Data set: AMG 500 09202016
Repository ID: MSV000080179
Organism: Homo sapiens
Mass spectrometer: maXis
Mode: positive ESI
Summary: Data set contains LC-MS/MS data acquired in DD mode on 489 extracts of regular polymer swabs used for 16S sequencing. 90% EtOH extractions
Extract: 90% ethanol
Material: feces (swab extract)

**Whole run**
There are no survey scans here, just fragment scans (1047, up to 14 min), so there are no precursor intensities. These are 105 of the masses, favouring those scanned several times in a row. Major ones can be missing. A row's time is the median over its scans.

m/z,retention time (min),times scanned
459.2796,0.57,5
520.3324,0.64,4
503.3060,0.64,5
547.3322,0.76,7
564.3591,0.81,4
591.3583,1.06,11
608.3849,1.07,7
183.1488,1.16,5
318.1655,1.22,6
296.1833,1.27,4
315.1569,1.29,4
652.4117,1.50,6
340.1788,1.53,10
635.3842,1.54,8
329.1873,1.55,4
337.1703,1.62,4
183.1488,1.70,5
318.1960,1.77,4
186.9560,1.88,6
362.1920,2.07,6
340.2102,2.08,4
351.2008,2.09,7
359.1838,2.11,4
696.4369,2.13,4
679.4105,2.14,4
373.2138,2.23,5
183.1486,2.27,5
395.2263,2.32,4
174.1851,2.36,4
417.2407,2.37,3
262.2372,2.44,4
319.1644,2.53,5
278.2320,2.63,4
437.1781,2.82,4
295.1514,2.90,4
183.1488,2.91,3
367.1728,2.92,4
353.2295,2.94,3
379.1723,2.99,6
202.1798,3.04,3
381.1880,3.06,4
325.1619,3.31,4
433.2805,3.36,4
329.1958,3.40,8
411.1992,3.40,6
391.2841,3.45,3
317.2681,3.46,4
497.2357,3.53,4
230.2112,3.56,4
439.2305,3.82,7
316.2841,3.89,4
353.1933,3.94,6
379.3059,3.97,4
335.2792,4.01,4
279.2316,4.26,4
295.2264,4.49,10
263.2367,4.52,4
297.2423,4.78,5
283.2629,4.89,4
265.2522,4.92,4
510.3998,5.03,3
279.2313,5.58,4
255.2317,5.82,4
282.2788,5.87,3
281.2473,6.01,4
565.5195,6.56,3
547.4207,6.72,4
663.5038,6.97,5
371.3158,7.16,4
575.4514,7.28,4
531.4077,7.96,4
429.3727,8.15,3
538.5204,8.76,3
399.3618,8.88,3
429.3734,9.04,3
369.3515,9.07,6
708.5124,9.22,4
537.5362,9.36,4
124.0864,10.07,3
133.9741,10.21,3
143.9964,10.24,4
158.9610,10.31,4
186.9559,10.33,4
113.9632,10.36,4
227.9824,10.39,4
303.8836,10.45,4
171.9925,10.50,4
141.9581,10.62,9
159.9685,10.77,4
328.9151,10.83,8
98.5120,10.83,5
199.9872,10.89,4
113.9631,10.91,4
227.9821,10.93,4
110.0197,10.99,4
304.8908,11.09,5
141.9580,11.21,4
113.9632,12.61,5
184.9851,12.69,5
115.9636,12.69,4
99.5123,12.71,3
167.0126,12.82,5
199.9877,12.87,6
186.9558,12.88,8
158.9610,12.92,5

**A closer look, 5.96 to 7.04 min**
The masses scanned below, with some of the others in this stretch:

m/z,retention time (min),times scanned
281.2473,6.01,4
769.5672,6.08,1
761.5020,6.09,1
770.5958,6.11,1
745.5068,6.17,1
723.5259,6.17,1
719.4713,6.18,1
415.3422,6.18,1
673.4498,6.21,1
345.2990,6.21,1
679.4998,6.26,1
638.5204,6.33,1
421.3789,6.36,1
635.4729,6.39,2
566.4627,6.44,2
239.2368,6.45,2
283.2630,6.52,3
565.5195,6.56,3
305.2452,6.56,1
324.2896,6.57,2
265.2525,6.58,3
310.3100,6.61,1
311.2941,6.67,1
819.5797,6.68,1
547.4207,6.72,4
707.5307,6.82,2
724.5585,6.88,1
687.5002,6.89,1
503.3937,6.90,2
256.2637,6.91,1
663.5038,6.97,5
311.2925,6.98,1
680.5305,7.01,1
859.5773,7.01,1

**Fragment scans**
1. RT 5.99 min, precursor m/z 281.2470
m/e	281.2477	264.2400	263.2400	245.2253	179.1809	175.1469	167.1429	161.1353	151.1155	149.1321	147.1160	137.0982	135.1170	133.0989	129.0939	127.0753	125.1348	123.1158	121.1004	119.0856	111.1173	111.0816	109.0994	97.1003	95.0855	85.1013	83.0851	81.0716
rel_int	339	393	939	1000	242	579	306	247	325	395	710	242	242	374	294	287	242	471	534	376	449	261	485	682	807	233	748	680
Composition C18H33O2+; not identified further.

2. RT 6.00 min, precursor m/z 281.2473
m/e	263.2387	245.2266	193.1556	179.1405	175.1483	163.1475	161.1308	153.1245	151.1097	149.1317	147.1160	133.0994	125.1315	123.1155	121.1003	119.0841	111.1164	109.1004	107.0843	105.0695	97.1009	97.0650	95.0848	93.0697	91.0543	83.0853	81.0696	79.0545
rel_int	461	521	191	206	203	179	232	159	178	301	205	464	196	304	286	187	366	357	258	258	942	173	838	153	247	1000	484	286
Composition C18H33O2+; not identified further. Class: Fatty Acyls.
Peak assignments:
- 163.1475 C12H19+
- 149.1317 C11H17+
- 147.1160 C11H15+
- 125.1315 C9H17+
- 123.1155 C9H15+
- 121.1003 C9H13+
- 119.0841 C9H11+
- 111.1164 C8H15+
- 109.1004 C8H13+
- 107.0843 C8H11+
- 105.0695 C8H9+
- 97.1009 C7H13+
- 97.0650 C6H9O+
- 95.0848 C7H11+
- 93.0697 C7H9+
- 91.0543 C7H7+
- 83.0853 C6H11+
- 81.0696 C6H9+
- 79.0545 C6H7+

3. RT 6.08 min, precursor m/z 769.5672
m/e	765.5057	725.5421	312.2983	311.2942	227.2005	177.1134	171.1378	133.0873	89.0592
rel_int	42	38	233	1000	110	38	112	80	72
C40H81O13+; most likely C40H80O13 as [M+H]+. No structure assigned. A better scan would help confirm this.
Peak assignments:
- 311.2942 C20H39O2+
- 227.2005 C14H27O2+
- 171.1378 C10H19O2+
- 89.0592 C4H9O2+
Chance of each structure for C40H80O13 [M+H]+:
- CCCCCCCCCCCCCCCCCC(=O)OCCOCCOCCOCCOCCOCCOCCOCCOCCOCCOCCO 0.35
- other 0.65

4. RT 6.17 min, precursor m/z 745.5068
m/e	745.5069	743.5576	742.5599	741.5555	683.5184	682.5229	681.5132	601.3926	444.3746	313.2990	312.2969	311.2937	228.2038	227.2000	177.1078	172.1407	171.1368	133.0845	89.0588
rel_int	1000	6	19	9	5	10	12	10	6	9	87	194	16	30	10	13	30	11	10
Best ion formula, uncertain: C38H74NaO12+. Another ion of the same compound would help confirm this.
Peak assignments:
- 745.5069 precursor
- 681.5132 C36H73O11+ (loss of C2HNaO)
- 311.2937 C20H39O2+
- 227.2000 C14H27O2+
- 171.1368 C10H19O2+
- 133.0845 C6H13O3+
- 89.0588 C4H9O2+

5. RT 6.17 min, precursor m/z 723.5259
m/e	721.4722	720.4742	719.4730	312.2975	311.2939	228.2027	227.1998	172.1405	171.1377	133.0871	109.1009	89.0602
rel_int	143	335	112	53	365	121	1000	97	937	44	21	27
[M+H]+ of C38H74O12; a weak lead is CCCCCCCCCCCC(=O)OCCOCCOCCOCCOCCOCCOCCOCCOCCOC(=O)CCCCCCC or something close to it.
Peak assignments:
- 311.2939 C20H39O2+
- 227.1998 C14H27O2+
- 171.1377 C10H19O2+

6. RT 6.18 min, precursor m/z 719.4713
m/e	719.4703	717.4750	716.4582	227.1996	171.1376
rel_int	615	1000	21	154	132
Best ion formula, uncertain: C36H70NaO12+. The selected precursor is its M+2 isotope peak.

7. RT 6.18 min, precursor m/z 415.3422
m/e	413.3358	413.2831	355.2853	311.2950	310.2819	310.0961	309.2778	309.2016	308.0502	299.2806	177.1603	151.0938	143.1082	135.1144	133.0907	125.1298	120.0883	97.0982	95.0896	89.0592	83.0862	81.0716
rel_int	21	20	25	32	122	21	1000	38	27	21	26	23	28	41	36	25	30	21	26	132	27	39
[M+H]+ of C24H46O5; a weak lead is 2-[2-(2-hydroxyethoxy)ethoxy]ethyl (Z)-octadec-9-enoate, CCCCCCCCC=CCCCCCCCC(=O)OCCOCCOCCO or something close to it. Class: Fatty Acyls. A better scan would help confirm this.
Peak assignments:
- 309.2778 C20H37O2+

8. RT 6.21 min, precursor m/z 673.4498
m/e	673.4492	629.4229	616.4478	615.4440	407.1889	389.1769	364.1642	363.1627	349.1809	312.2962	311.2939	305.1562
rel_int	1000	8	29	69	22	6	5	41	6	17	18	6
[M+Na]+ of C34H66O11; a weak lead is CCCCCCCCCCCCCCCCCC(=O)OCCOCCOCCOCCOCCOCCOCCOCC(=O)O or something close to it. Class: Carboxylic acids and derivatives.
Peak assignments:
- 673.4492 precursor
- 407.1889 C18H31O10+
- 389.1769 C16H30NaO9+
- 363.1627 C16H27O9+
- 349.1809 C14H30NaO8+
- 311.2939 C20H39O2+
- 305.1562 C12H26NaO7+

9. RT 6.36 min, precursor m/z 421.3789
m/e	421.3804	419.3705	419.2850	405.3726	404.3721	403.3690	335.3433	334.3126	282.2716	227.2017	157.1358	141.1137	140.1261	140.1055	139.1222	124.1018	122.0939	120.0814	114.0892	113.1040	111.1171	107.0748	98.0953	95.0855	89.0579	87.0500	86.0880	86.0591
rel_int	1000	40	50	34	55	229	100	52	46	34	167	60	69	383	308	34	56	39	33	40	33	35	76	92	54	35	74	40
Low-mass fragments fit 139.1222 C8H15N2+, 95.0855 C7H11+, 86.0591 C4H8NO+. Formula: undetermined. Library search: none.

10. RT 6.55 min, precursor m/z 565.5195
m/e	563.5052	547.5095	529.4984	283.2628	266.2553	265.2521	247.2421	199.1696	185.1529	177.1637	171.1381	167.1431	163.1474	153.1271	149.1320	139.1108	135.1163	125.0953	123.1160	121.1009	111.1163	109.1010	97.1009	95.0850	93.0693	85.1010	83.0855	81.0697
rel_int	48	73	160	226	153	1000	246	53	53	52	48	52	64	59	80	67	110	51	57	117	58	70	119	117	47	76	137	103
Composition C36H69O4+; not identified further.
Peak assignments:
- 283.2628 C18H35O2+
- 265.2521 C18H33O+
- 185.1529 C11H21O2+
- 177.1637 C13H21+
- 171.1381 C10H19O2+
- 167.1431 C11H19O+
- 163.1474 C12H19+
- 153.1271 C10H17O+
- 149.1320 C11H17+
- 139.1108 C9H15O+
- 135.1163 C10H15+
- 125.0953 C8H13O+
- 123.1160 C9H15+
- 121.1009 C9H13+
- 111.1163 C8H15+
- 109.1010 C8H13+
- 97.1009 C7H13+
- 95.0850 C7H11+
- 93.0693 C7H9+
- 85.1010 C6H13+
- 83.0855 C6H11+
- 81.0697 C6H9+

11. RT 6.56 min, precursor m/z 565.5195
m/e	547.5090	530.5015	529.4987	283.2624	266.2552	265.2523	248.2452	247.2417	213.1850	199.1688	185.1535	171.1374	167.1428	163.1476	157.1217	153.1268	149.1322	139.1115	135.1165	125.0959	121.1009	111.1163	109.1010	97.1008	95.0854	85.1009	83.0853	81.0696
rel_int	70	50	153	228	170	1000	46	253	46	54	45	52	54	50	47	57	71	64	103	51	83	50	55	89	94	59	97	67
Composition C36H69O4+; not identified further. Class: Fatty Acyls.
Peak assignments:
- 283.2624 C18H35O2+
- 265.2523 C18H33O+
- 247.2417 C18H31+
- 213.1850 C13H25O2+
- 199.1688 C12H23O2+
- 185.1535 C11H21O2+
- 171.1374 C10H19O2+
- 167.1428 C11H19O+
- 163.1476 C12H19+
- 157.1217 C9H17O2+
- 153.1268 C10H17O+
- 149.1322 C11H17+
- 139.1115 C9H15O+
- 135.1165 C10H15+
- 125.0959 C8H13O+
- 121.1009 C9H13+
- 111.1163 C8H15+
- 109.1010 C8H13+
- 97.1008 C7H13+
- 95.0854 C7H11+
- 85.1009 C6H13+
- 83.0853 C6H11+
- 81.0696 C6H9+

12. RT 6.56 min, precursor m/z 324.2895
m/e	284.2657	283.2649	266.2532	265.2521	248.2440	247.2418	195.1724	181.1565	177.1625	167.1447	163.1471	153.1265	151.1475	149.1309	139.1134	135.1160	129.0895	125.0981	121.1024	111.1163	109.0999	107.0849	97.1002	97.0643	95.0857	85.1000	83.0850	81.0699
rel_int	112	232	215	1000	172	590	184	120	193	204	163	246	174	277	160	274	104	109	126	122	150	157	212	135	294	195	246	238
Best ion formula, uncertain: C20H38NO2+.
Peak assignments:
- 265.2521 C18H33O+ (loss of C2H5NO)
- 247.2418 C18H31+ (loss of C2H7NO2)
- 177.1625 C13H21+
- 163.1471 C12H19+
- 153.1265 C10H17O+
- 151.1475 C11H19+
- 135.1160 C10H15+
- 129.0895 C7H13O2+
- 111.1163 C8H15+
- 109.0999 C8H13+
- 107.0849 C8H11+
- 97.1002 C7H13+
- 97.0643 C6H9O+
- 95.0857 C7H11+
- 85.1000 C6H13+
- 83.0850 C6H11+
- 81.0699 C6H9+

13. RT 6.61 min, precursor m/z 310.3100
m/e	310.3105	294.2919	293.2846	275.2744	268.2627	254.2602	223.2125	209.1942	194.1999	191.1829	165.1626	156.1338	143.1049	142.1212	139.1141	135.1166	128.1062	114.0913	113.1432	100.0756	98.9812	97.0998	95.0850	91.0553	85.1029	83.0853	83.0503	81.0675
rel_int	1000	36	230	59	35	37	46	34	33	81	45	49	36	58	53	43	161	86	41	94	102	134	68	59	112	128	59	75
Composition C20H40NO+; not identified further.

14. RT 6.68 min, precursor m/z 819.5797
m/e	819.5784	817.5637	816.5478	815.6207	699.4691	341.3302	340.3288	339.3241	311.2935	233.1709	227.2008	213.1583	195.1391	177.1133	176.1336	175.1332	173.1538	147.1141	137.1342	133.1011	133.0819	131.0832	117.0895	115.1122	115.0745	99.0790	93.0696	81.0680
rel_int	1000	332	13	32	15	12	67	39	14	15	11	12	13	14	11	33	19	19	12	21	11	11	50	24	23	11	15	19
Low-mass fragments fit 133.1011 C10H13+, 115.0745 C6H11O2+. Formula: undetermined. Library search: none.

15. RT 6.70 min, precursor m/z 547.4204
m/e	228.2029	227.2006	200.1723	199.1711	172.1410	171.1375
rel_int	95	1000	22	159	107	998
[M+H]+ of C30H58O8; a weak lead is CCCCCCCCCCCC(=O)OCCOCCOCCOCCOCCOC(=O)CCCCCCC or something close to it. Class: Glycerolipids.
Peak assignments:
- 227.2006 C14H27O2+
- 171.1375 C10H19O2+

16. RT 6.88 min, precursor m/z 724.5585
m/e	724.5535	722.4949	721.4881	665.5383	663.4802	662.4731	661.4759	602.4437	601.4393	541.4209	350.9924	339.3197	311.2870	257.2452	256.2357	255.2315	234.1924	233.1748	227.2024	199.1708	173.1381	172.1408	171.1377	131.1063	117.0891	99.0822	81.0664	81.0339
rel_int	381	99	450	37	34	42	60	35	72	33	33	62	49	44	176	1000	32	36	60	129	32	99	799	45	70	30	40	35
C38H78NO11+; most likely C38H74O11 as [M+NH4]+. No structure assigned. A better scan would help confirm this.
Peak assignments:
- 724.5535 precursor
- 255.2315 C16H31O2+
- 171.1377 C10H19O2+
- 131.1063 C7H15O2+
Chance of each structure for C38H74O11 [M+NH4]+:
- CCCCCCCCCCCC(=O)OCCOCCOCCOCCOCCOCCOCCOCCOC(=O)CCCCCCCCC 0.39
- CCCCCCCCCCCCCC(=O)OCCOCCOCCOCCOCCOCCOCCOCCOC(=O)CCCCCCC (in silico) 0.05
- other 0.56

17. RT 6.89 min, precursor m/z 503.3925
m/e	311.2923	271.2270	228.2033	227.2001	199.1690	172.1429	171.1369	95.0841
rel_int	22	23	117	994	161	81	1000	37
[M+H]+ of C28H54O7; a weak lead is CCCCCCCCCCCC(=O)OCCOCCOCCOCCOC(=O)CCCCCCC or something close to it.
Peak assignments:
- 227.2001 C14H27O2+
- 199.1690 C12H23O2+
- 171.1369 C10H19O2+

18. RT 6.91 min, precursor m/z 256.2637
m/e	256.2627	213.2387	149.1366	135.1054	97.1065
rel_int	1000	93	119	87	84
Best ion formula, uncertain: C16H34NO+.

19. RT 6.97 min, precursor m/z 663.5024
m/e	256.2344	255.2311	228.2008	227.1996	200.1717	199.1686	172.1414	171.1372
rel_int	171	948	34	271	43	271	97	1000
Ranked ion formulas (unconfirmed): C36H71O10+, score 0.72. The first would be C36H70O10 as [M+H]+. If C36H71O10+: peaks explained: 255.2311 C16H31O2+, 227.1996 C14H27O2+, 199.1686 C12H23O2+, 171.1372 C10H19O2+. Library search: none.

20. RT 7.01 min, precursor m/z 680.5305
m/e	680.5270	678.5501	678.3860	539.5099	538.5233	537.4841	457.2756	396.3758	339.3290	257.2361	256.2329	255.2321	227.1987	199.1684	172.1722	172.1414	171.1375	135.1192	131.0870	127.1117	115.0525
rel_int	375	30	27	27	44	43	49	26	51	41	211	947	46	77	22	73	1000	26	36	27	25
Composition C36H74NO10+; not identified further. A better scan would help confirm this.

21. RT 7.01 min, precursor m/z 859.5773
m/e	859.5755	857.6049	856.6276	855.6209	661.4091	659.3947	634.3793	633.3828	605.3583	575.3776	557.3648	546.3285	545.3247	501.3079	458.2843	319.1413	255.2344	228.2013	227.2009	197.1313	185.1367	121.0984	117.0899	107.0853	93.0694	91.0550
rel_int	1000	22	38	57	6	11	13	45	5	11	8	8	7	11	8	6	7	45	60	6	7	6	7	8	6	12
Low-mass fragments fit 107.0853 C8H11+, 93.0694 C7H9+. Formula: undetermined. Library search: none.

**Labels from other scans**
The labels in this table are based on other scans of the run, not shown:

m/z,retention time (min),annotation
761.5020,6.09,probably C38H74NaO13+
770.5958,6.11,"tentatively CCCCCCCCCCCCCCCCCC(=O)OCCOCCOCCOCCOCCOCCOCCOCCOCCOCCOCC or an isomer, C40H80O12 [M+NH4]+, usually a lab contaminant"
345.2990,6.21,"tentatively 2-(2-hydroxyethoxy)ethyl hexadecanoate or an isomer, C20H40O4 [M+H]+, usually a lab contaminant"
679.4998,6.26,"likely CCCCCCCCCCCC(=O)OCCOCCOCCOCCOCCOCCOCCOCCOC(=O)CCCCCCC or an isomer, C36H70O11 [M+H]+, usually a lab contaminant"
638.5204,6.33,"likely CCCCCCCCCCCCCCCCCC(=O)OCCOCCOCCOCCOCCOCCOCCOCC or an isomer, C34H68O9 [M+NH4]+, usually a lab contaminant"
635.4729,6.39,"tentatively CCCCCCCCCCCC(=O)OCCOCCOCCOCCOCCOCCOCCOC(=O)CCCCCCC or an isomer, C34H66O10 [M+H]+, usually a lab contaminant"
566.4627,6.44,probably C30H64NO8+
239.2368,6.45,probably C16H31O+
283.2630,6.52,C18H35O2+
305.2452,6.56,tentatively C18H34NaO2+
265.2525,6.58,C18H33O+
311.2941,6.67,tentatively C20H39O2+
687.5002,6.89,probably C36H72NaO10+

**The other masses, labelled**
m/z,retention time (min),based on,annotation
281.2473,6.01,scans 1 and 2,probably C18H33O2+
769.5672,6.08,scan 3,probably C40H80O13 [M+H]+
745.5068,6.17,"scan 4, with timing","probably [M+Na]+ of the molecule that gives 723.5259 (C38H74O12), usually a lab contaminant"
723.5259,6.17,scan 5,"tentatively CCCCCCCCCCCC(=O)OCCOCCOCCOCCOCCOCCOCCOCCOCCOC(=O)CCCCCCC or an isomer, C38H74O12 [M+H]+, usually a lab contaminant"
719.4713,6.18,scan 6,perhaps an isotope peak of C36H70NaO12+
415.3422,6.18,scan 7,"tentatively 2-[2-(2-hydroxyethoxy)ethoxy]ethyl (Z)-octadec-9-enoate or an isomer, C24H46O5 [M+H]+, usually a lab contaminant"
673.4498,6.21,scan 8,"tentatively CCCCCCCCCCCCCCCCCC(=O)OCCOCCOCCOCCOCCOCCOCCOCC(=O)O or an isomer, C34H66O11 [M+Na]+, usually a lab contaminant"
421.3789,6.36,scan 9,not assigned
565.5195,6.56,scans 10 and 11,C36H69O4+
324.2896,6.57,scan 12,tentatively C20H38NO2+
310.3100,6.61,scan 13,probably C20H40NO+
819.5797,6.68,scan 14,not assigned
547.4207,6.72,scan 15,"tentatively CCCCCCCCCCCC(=O)OCCOCCOCCOCCOCCOC(=O)CCCCCCC or an isomer, C30H58O8 [M+H]+, usually a lab contaminant"
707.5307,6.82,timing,probably [M+H]+ of the molecule that gives 724.5585 (C38H74O11)
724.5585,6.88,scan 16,probably C38H74O11 [M+NH4]+
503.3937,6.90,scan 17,"tentatively CCCCCCCCCCCC(=O)OCCOCCOCCOCCOC(=O)CCCCCCC or an isomer, C28H54O7 [M+H]+, usually a lab contaminant"
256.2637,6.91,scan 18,tentatively C16H34NO+
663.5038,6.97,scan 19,not assigned
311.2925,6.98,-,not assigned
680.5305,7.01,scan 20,probably C36H74NO10+
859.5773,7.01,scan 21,not assigned

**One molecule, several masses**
- At 6.17 min, 2 masses probably come from one molecule, tentatively CCCCCCCCCCCC(=O)OCCOCCOCCOCCOCCOCCOCCOCCOCCOC(=O)CCCCCCC or an isomer (C38H74O12), usually a lab contaminant: 723.5259 [M+H]+ and 745.5068 [M+Na]+.
- At 6.88 min, 2 masses probably come from one molecule, C38H74O11: 724.5585 [M+NH4]+ and 707.5307 [M+H]+.